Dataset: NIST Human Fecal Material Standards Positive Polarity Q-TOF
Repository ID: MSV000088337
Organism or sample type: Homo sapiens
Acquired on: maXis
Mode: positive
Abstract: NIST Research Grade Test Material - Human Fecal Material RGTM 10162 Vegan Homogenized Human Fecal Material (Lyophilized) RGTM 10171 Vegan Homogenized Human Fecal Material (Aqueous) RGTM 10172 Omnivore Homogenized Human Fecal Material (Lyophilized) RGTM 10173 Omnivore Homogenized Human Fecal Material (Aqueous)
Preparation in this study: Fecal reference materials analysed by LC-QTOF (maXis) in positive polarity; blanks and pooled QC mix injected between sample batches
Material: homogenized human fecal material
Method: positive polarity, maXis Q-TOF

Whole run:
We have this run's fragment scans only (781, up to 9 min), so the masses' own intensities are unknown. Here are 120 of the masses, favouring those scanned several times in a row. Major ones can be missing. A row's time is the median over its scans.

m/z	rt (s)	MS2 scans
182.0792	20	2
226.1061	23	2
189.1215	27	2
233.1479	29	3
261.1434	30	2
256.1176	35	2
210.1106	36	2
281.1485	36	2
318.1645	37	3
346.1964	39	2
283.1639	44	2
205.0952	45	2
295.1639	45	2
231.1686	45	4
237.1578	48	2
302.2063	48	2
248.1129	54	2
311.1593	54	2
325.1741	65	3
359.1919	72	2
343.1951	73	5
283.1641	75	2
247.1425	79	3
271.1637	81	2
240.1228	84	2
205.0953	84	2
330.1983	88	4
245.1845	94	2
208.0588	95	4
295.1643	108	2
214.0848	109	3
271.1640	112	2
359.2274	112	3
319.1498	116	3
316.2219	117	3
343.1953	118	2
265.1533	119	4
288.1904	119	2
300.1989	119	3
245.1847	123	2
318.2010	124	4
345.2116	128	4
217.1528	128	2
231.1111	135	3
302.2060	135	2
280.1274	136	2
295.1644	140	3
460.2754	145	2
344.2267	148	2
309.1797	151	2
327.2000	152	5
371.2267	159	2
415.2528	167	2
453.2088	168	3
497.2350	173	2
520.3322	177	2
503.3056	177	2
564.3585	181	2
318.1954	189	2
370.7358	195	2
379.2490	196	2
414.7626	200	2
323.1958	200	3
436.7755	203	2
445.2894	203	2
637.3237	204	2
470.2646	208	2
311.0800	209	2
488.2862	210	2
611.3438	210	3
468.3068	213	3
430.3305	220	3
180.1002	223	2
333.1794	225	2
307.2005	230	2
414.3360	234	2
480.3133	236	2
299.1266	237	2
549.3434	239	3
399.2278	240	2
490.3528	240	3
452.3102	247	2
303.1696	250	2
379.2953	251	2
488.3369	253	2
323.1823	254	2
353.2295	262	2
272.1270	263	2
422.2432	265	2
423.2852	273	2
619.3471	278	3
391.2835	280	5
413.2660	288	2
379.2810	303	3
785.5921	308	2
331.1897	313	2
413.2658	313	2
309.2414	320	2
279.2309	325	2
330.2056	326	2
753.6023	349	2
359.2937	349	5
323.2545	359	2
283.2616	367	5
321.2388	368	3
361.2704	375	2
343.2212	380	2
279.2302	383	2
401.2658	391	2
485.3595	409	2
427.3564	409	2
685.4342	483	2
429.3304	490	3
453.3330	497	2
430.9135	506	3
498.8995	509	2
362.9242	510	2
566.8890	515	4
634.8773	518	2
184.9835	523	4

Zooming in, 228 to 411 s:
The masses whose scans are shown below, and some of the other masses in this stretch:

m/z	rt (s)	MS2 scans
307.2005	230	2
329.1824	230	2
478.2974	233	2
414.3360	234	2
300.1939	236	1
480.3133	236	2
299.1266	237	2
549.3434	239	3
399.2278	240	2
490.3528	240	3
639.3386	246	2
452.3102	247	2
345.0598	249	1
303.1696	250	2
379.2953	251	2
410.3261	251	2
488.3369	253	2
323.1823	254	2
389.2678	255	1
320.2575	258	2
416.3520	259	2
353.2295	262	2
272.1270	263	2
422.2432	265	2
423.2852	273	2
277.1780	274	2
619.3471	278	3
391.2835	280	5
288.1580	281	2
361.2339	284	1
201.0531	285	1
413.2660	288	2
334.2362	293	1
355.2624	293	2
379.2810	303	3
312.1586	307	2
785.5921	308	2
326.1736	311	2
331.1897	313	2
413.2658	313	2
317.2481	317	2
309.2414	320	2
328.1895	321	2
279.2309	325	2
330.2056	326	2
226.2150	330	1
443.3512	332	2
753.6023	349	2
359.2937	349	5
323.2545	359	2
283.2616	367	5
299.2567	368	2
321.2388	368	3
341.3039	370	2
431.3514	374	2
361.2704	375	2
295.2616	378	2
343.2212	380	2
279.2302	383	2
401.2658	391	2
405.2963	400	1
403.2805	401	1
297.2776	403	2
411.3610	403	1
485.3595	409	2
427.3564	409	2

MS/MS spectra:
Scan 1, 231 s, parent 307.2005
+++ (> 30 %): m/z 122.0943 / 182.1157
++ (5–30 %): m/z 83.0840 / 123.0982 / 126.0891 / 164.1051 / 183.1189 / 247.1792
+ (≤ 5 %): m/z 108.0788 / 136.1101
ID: Ion formula probably C17H27N2O3+. Estimated probability 0.51.
Peaks: 83.0840 C6H11+; 122.0943 C8H12N+ loss of C9H15NO3; 126.0891 C7H12NO+ loss of C10H15NO2; 136.1101 C9H14N+ loss of C8H13NO3; 164.1051 C10H14NO+ loss of C7H13NO2; 182.1157 C10H16NO2+ loss of C7H11NO; 247.1792 C15H23N2O+ loss of C2H4O2

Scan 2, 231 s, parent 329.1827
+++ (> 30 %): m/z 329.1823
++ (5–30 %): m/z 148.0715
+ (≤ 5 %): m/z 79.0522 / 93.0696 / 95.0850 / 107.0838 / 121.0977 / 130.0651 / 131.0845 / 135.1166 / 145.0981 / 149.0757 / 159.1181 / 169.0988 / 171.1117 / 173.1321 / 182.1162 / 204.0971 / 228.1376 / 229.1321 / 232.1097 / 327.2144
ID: Ion formula probably C17H26N2NaO3+. This scan alone may not settle the call. Estimated probability 0.74.
Peaks: 93.0696 C7H9+; 95.0850 C7H11+; 107.0838 C8H11+; 130.0651 C9H8N+ loss of C8H18NNaO3; 131.0845 C10H11+ loss of C7H15N2NaO3; 135.1166 C10H15+ loss of C7H11N2NaO3; 148.0715 C7H11NNaO+ loss of C10H15NO2; 169.0988 C13H13+; 173.1321 C13H17+ loss of C4H9N2NaO3; 182.1162 C10H16NO2+ loss of C7H10NNaO; 204.0971 C10H15NNaO2+ loss of C7H11NO; 228.1376 C15H18NO+; 229.1321 C14H17N2O+; 329.1823 C17H26N2NaO3+ precursor

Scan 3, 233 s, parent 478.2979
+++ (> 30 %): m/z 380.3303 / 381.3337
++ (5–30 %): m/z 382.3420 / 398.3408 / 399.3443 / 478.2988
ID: Ion formula probably C27H44NO4S+. Estimated probability 0.63.
Peaks: 380.3303 C27H42N+ loss of H2O4S; 382.3420 C27H44N+ loss of O4S; 398.3408 C27H44NO+ loss of SO3; 478.2988 C27H44NO4S+ precursor

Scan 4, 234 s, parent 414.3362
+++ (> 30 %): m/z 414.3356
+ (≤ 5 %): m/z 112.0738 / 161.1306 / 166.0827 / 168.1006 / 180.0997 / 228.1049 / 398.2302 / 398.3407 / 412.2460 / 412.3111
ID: Ion formula probably C27H44NO2+.

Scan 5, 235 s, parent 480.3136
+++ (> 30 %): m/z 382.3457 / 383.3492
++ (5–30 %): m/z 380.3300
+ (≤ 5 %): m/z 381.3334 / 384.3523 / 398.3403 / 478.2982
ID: Tentative formulas, best first: C27H46NO4S+, score 0.54. The first would be C27H45NO4S as [M+H]+. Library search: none.

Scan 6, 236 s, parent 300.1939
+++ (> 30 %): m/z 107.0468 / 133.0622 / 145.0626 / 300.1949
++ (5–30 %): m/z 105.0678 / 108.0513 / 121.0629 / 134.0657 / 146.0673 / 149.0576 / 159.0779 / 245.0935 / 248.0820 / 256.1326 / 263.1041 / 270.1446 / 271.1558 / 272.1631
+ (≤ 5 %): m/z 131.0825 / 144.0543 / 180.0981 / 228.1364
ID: Composition C19H26NO2+; not identified further. Estimated probability 0.97.
Peaks: 105.0678 C8H9+ loss of C11H17NO2; 107.0468 C7H7O+ loss of C12H19NO; 121.0629 C8H9O+ loss of C11H17NO; 133.0622 C9H9O+ loss of C10H17NO; 145.0626 C10H9O+ loss of C9H17NO; 149.0576 C9H9O2+ loss of C10H17N; 159.0779 C11H11O+ loss of C8H15NO; 228.1364 C15H18NO+ loss of C4H8O; 256.1326 C16H18NO2+ loss of C3H8; 270.1446 C17H20NO2+ loss of C2H6; 272.1631 C17H22NO2+ loss of C2H4; 300.1949 C19H26NO2+ precursor

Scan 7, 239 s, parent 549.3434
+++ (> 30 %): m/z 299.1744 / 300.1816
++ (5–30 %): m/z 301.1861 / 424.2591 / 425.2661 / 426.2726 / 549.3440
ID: Ion C32H45N4O4+, likely [M+H]+ of C32H44N4O4; structure open. This scan alone may not settle the call. Estimated probability 0.89.
Peaks: 425.2661 C27H37O4+ loss of C5H8N4; 549.3440 C32H45N4O4+ precursor

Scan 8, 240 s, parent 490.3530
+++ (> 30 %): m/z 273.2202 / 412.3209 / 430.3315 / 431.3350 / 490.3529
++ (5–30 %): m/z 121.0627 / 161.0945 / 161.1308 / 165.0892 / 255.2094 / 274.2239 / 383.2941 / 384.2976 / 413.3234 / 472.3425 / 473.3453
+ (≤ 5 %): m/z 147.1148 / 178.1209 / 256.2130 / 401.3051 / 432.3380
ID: Composition C29H48NO5+; not identified further.

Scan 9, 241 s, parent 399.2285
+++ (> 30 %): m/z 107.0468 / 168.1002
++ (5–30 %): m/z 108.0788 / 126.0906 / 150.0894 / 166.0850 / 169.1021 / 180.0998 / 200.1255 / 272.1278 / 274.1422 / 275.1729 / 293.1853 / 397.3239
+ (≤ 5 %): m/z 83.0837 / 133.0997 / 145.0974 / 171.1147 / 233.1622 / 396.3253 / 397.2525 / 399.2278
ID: Ion C23H31N2O4+, likely [M+H]+ of C23H30N2O4; structure open. Estimated probability 0.82.
Peaks: 107.0468 C7H7O+; 108.0788 C7H10N+; 126.0906 C7H12NO+; 133.0997 C10H13+; 150.0894 C9H12NO+; 166.0850 C9H12NO2+; 168.1002 C9H14NO2+; 180.0998 C10H14NO2+; 200.1255 C10H18NO3+ loss of C13H13NO; 233.1622 C14H21N2O+ loss of C9H10O3; 272.1278 C16H18NO3+ loss of C7H13NO; 274.1422 C16H20NO3+ loss of C7H11NO; 275.1729 C16H23N2O2+ loss of C7H8O2; 399.2278 C23H31N2O4+ precursor

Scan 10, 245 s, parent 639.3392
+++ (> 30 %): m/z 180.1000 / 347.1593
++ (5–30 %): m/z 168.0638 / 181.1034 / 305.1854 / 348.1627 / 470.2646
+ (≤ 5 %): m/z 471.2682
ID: Ion C34H47N4O8+, likely [M+H]+ of C34H46N4O8; structure open. Estimated probability 0.77. Class: Tetrapyrroles and derivatives.
Peaks: 168.0638 C8H10NO3+; 180.1000 C10H14NO2+; 470.2646 C31H36NO3+ loss of C3H11N3O5

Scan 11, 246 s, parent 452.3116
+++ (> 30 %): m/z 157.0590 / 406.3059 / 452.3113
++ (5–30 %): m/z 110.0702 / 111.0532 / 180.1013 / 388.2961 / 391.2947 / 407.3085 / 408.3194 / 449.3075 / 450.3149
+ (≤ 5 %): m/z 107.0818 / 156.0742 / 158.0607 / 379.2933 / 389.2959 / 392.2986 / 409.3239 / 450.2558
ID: Ion C24H42N3O5+, likely [M+H]+ of C24H41N3O5; structure open. This scan alone may not settle the call. Estimated probability 0.74.
Possible structures for C24H41N3O5 [M+H]+ (probability): 0.13 O=C(O)CCCCCCCCCCCCCCCCC(=O)NC(Cc1cnc[nH]1)C(=O)O (in silico); 0.87 something else
Peaks: 110.0702 C5H8N3+; 111.0532 C5H7N2O+; 156.0742 C6H10N3O2+; 157.0590 C6H9N2O3+; 180.1013 C10H14NO2+; 379.2933 C22H39N2O3+ loss of C2H3NO2; 391.2947 C23H39N2O3+ loss of CH3NO2; 406.3059 C23H40N3O3+ loss of CH2O2; 408.3194 C23H42N3O3+ loss of CO2; 452.3113 C24H42N3O5+ precursor

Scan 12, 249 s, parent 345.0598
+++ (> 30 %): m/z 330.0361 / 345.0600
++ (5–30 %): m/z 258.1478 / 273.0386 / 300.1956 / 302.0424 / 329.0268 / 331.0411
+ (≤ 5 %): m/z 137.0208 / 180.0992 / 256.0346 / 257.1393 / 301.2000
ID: Ion C17H13O8+, likely [M+H]+ of C17H12O8; structure open. Estimated probability 0.90.
Possible structures for C17H12O8 [M+H]+ (probability): 0.43 5,3',4'-Trihydroxy-3-methoxy-6,7-methylenedioxyflavone, COc1c(-c2ccc(O)c(O)c2)oc2cc3c(c(O)c2c1=O)OCO3; 0.08 Wharangin, COc1c(-c2ccc(O)c(O)c2)oc2c3c(cc(O)c2c1=O)OCO3; 0.49 something else
Peaks: 273.0386 C14H9O6+ loss of C3H4O2; 329.0268 C16H9O8+ loss of CH4; 345.0600 C17H13O8+ precursor

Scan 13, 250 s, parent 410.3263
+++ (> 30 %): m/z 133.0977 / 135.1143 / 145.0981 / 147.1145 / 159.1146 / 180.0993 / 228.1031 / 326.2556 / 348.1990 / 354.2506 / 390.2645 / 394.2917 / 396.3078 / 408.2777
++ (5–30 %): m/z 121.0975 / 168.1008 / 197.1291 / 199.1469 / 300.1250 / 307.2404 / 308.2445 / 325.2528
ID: Ion formula probably C24H44NO4+. Estimated probability 0.76.
Peaks: 135.1143 C10H15+; 145.0981 C11H13+; 147.1145 C11H15+; 159.1146 C12H15+; 168.1008 C9H14NO2+; 180.0993 C10H14NO2+; 197.1291 C15H17+; 199.1469 C15H19+; 307.2404 C23H31+; 394.2917 C23H40NO4+ loss of CH4; 396.3078 C23H42NO4+ loss of CH2

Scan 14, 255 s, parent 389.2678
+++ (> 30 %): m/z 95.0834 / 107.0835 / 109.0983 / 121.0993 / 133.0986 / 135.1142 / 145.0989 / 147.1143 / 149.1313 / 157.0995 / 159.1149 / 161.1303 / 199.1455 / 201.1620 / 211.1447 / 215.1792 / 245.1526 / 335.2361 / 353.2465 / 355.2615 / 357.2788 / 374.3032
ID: Composition C24H37O4+; not identified further. Estimated probability 1.00.
Possible structures (probability): 0.20 3,12-Diketocholanic acid, CC(CCC(=O)O)C1CCC2C3CCC4CC(=O)CCC4(C)C3CC(=O)C12C as [M+H]+; 0.05 CC(CCC(=O)O)C1CCC2C3C(O)C(=O)C4CC(O)CCC4(C)C3CCC12C as [M+H-H2O]+; 0.05 3beta,7alpha,12alpha-Trihydroxychol-5-en-24-oic Acid, CC(CCC(=O)O)C1CCC2C3C(O)C=C4CC(O)CCC4(C)C3CC(O)C12C as [M+H-H2O]+; 0.04 3beta-Hydroxy-19-oxochol-5-en-24-oic Acid, CC(CCC(=O)O)C1CCC2C3CC=C4CC(O)CCC4(C=O)C3CCC12C as [M+H]+; 0.04 3,7-Diketocholanic acid, CC(CCC(=O)O)C1CCC2C3C(=O)CC4CC(=O)CCC4(C)C3CCC12C as [M+H]+; 0.62 something else
Peaks: 95.0834 C7H11+; 107.0835 C8H11+; 121.0993 C9H13+; 133.0986 C10H13+; 135.1142 C10H15+; 145.0989 C11H13+; 147.1143 C11H15+; 149.1313 C11H17+; 157.0995 C12H13+; 159.1149 C12H15+; 161.1303 C12H17+; 199.1455 C15H19+ loss of C9H18O4; 201.1620 C15H21+ loss of C9H16O4; 211.1447 C16H19+ loss of C8H18O4; 215.1792 C16H23+ loss of C8H14O4; 245.1526 C16H21O2+ loss of C8H16O2; 335.2361 C24H31O+ loss of 3 H2O; 353.2465 C24H33O2+ loss of 2 H2O

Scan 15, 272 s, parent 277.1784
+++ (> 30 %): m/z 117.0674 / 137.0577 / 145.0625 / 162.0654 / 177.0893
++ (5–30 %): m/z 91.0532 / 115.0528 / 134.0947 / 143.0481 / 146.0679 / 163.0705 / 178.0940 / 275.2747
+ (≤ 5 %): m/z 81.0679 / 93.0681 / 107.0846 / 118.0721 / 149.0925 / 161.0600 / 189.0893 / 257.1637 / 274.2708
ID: Composition C17H25O3+; not identified further. Estimated probability 1.00. Class: Phenols.
Peaks: 81.0679 C6H9+ loss of C11H16O3; 91.0532 C7H7+ loss of C10H18O3; 93.0681 C7H9+ loss of C10H16O3; 107.0846 C8H11+ loss of C9H14O3; 115.0528 C9H7+ loss of C8H18O3; 117.0674 C9H9+ loss of C8H16O3; 137.0577 C8H9O2+ loss of C9H16O; 143.0481 C10H7O+; 145.0625 C10H9O+ loss of C7H16O2; 177.0893 C11H13O2+ loss of C6H12O; 189.0893 C12H13O2+ loss of C5H12O

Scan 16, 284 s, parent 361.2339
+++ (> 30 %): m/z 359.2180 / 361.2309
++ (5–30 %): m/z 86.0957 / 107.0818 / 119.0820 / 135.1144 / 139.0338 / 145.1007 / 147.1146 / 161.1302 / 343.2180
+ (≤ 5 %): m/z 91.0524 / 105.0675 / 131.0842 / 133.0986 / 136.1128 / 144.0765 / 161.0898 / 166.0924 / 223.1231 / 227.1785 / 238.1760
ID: By mass alone: 86.0957 C5H12N+. Tentative formulas, best first: C20H34NaO4+, score 0.27. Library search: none.

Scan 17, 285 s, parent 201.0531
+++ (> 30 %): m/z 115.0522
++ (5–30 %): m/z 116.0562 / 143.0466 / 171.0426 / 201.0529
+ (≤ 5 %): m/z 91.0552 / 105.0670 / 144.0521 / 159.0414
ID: Composition C12H9O3+; not identified further. Estimated probability 1.00.
Peaks: 115.0522 C9H7+ loss of C3H2O3; 143.0466 C10H7O+ loss of C2H2O2; 171.0426 C11H7O2+ loss of CH2O; 201.0529 C12H9O3+ precursor

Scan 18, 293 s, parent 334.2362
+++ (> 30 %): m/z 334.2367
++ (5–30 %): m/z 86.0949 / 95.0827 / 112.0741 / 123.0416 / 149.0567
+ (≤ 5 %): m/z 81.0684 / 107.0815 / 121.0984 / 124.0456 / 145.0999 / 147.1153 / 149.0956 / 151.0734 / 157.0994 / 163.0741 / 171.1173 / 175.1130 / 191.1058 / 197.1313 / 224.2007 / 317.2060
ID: Ion C20H32NO3+, likely [M+H]+ of C20H31NO3; structure open. Estimated probability 0.78.
Possible structures for C20H31NO3 [M+H]+ (probability): 0.19 O=C(CCCCCCCCc1ccc(O)c(O)c1)N1CCCCC1 (in silico); 0.81 something else
Peaks: 81.0684 C6H9+; 86.0949 C5H12N+; 112.0741 C6H10NO+; 121.0984 C9H13+; 123.0416 C7H7O2+; 145.0999 C11H13+ loss of C9H19NO3; 147.1153 C11H15+ loss of C9H17NO3; 149.0567 C9H9O2+ loss of C11H23NO; 149.0956 C10H13O+ loss of C10H19NO2; 151.0734 C9H11O2+ loss of C11H21NO; 157.0994 C12H13+ loss of C8H19NO3; 163.0741 C10H11O2+ loss of C10H21NO; 191.1058 C12H15O2+ loss of C8H17NO; 224.2007 C14H26NO+ loss of C6H6O2; 317.2060 C20H29O3+ loss of NH3; 334.2367 C20H32NO3+ precursor

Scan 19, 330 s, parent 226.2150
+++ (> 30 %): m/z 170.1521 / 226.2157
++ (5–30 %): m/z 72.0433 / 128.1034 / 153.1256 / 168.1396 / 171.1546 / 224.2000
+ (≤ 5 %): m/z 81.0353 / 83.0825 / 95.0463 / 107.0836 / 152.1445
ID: Ion C14H28NO+, likely [M+H]+ of C14H27NO; structure open. Estimated probability 0.94.
Peaks: 72.0433 C3H6NO+ loss of C11H22; 107.0836 C8H11+; 153.1256 C10H17O+ loss of C4H11N; 170.1521 C10H20NO+ loss of C4H8; 226.2157 C14H28NO+ precursor

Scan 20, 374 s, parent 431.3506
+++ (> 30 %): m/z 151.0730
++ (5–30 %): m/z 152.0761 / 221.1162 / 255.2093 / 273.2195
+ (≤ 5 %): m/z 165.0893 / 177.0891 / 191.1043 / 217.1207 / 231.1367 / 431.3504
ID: Composition C28H47O3+; not identified further. Estimated probability 1.00.
Peaks: 151.0730 C9H11O2+; 165.0893 C10H13O2+; 191.1043 C12H15O2+; 217.1207 C14H17O2+; 221.1162 C13H17O3+; 255.2093 C19H27+ loss of C9H20O3; 273.2195 C19H29O+ loss of C9H18O2; 431.3504 C28H47O3+ precursor

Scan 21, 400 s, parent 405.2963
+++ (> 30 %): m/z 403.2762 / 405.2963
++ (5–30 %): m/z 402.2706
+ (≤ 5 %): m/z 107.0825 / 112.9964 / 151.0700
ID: Tentative formulas, best first: C23H42NaO4+, score 0.08. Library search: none.

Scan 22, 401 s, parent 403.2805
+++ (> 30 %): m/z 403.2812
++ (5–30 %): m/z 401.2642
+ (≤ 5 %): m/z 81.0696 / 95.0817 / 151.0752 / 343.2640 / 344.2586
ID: Ion formula probably C23H40NaO4+. This scan alone may not settle the call.

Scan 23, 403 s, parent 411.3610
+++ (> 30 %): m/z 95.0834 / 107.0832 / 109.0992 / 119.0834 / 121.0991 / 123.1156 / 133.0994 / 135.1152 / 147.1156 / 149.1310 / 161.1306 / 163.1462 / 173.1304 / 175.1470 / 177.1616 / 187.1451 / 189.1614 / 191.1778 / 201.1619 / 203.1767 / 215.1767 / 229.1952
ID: Ion C29H47O+, likely [M+H]+ of C29H46O; structure open. Estimated probability 0.83.
Possible structures for C29H46O [M+H]+ (probability): 0.29 CC1(C)CCC2CCC3(C)C(=CCC4C5(C)CCC(=O)C(C)(C)C5CCC43C)C2C1; 0.03 CC1CCC2(C)CCC3(C)C(=CCC4C5(C)CCC(=O)C(C)C5CCC43C)C2C1C; 0.68 something else
Peaks: 95.0834 C7H11+; 107.0832 C8H11+; 109.0992 C8H13+; 119.0834 C9H11+; 121.0991 C9H13+; 123.1156 C9H15+; 133.0994 C10H13+; 135.1152 C10H15+; 147.1156 C11H15+; 149.1310 C11H17+; 161.1306 C12H17+; 163.1462 C12H19+; 173.1304 C13H17+; 175.1470 C13H19+; 177.1616 C13H21+; 187.1451 C14H19+; 189.1614 C14H21+; 191.1778 C14H23+; 201.1619 C15H21+; 203.1767 C15H23+; 215.1767 C16H23+ loss of C13H24O

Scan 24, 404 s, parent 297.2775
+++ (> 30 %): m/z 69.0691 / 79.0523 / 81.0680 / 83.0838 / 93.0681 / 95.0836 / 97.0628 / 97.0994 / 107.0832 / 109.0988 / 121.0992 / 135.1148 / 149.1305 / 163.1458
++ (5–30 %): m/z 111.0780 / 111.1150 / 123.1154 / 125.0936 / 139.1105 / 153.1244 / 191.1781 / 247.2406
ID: Ion C19H37O2+, likely [M+H]+ of C19H36O2; structure open. Estimated probability 0.83.
Peaks: 69.0691 C5H9+; 79.0523 C6H7+; 81.0680 C6H9+; 83.0838 C6H11+; 93.0681 C7H9+; 95.0836 C7H11+; 97.0628 C6H9O+; 97.0994 C7H13+; 107.0832 C8H11+; 109.0988 C8H13+ loss of C11H24O2; 111.0780 C7H11O+ loss of C12H26O; 111.1150 C8H15+ loss of C11H22O2; 121.0992 C9H13+; 123.1154 C9H15+ loss of C10H22O2; 125.0936 C8H13O+ loss of C11H24O; 135.1148 C10H15+; 139.1105 C9H15O+ loss of C10H22O; 149.1305 C11H17+; 153.1244 C10H17O+ loss of C9H20O; 163.1458 C12H19+; 247.2406 C18H31+

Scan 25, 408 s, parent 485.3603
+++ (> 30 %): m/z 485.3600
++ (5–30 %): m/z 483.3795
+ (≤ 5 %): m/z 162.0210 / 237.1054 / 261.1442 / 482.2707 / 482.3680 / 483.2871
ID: Composition C29H50NaO4+; not identified further. Another ion of the same compound would help confirm this.

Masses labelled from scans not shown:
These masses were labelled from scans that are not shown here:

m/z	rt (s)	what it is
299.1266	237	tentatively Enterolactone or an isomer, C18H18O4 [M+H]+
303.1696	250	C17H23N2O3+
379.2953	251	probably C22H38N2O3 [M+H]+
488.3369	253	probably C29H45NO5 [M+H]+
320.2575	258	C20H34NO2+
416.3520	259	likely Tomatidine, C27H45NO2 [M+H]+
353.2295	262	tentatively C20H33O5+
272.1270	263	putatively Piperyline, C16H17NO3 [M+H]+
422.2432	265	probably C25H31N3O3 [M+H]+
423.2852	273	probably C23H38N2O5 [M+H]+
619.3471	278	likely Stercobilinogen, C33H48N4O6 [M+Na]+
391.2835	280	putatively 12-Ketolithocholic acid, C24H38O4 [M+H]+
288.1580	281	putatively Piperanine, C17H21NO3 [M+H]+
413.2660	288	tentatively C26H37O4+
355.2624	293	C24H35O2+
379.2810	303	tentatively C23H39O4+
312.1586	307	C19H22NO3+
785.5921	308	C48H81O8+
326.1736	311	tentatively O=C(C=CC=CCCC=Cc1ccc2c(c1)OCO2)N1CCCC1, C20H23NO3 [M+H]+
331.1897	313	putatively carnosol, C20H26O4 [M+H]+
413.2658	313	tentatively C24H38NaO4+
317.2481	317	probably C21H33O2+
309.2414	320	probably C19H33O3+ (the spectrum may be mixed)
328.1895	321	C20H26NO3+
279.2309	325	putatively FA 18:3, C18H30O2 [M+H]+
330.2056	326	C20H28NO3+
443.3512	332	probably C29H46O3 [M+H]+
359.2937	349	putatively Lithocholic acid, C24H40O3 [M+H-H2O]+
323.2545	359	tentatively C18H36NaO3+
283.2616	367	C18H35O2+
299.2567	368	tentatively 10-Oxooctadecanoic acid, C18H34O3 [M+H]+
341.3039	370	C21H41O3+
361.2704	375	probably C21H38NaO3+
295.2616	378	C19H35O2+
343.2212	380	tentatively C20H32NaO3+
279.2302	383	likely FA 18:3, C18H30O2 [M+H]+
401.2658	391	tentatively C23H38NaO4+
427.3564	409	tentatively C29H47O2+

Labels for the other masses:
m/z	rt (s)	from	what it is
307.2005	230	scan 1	tentatively C17H27N2O3+
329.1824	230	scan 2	tentatively C17H26N2NaO3+
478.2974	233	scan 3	tentatively C27H44NO4S+
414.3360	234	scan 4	tentatively C27H44NO2+
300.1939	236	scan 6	C19H26NO2+
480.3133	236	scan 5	not assigned
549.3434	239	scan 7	probably C32H44N4O4 [M+H]+
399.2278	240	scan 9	probably C23H30N2O4 [M+H]+
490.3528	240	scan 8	probably C29H48NO5+
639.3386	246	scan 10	probably C34H46N4O8 [M+H]+
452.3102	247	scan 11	probably C24H41N3O5 [M+H]+
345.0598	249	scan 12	probably C17H12O8 [M+H]+
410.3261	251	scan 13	tentatively C24H44NO4+
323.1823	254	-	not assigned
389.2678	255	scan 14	C24H37O4+
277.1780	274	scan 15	C17H25O3+
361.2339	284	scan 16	not assigned
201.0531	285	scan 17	C12H9O3+
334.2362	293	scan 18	probably C20H31NO3 [M+H]+
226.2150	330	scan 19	probably C14H27NO [M+H]+
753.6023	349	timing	probably [2M+H]+ of the molecule that gives 359.2937 (putatively Lithocholic acid)
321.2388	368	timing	probably [M+Na]+ of the molecule that gives 299.2567 (tentatively 10-Oxooctadecanoic acid)
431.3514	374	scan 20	C28H47O3+
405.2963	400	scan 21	not assigned
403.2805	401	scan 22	tentatively C23H40NaO4+
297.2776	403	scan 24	probably C19H36O2 [M+H]+
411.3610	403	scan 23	probably C29H46O [M+H]+
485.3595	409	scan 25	probably C29H50NaO4+

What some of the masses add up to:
- At 349 s, 2 masses probably come from one molecule, putatively Lithocholic acid (C24H40O3): 359.2937 [M+H-H2O]+ and 753.6023 [2M+H]+.
- At 368 s, 2 masses probably come from one molecule, tentatively 10-Oxooctadecanoic acid (C18H34O3): 299.2567 [M+H]+ and 321.2388 [M+Na]+.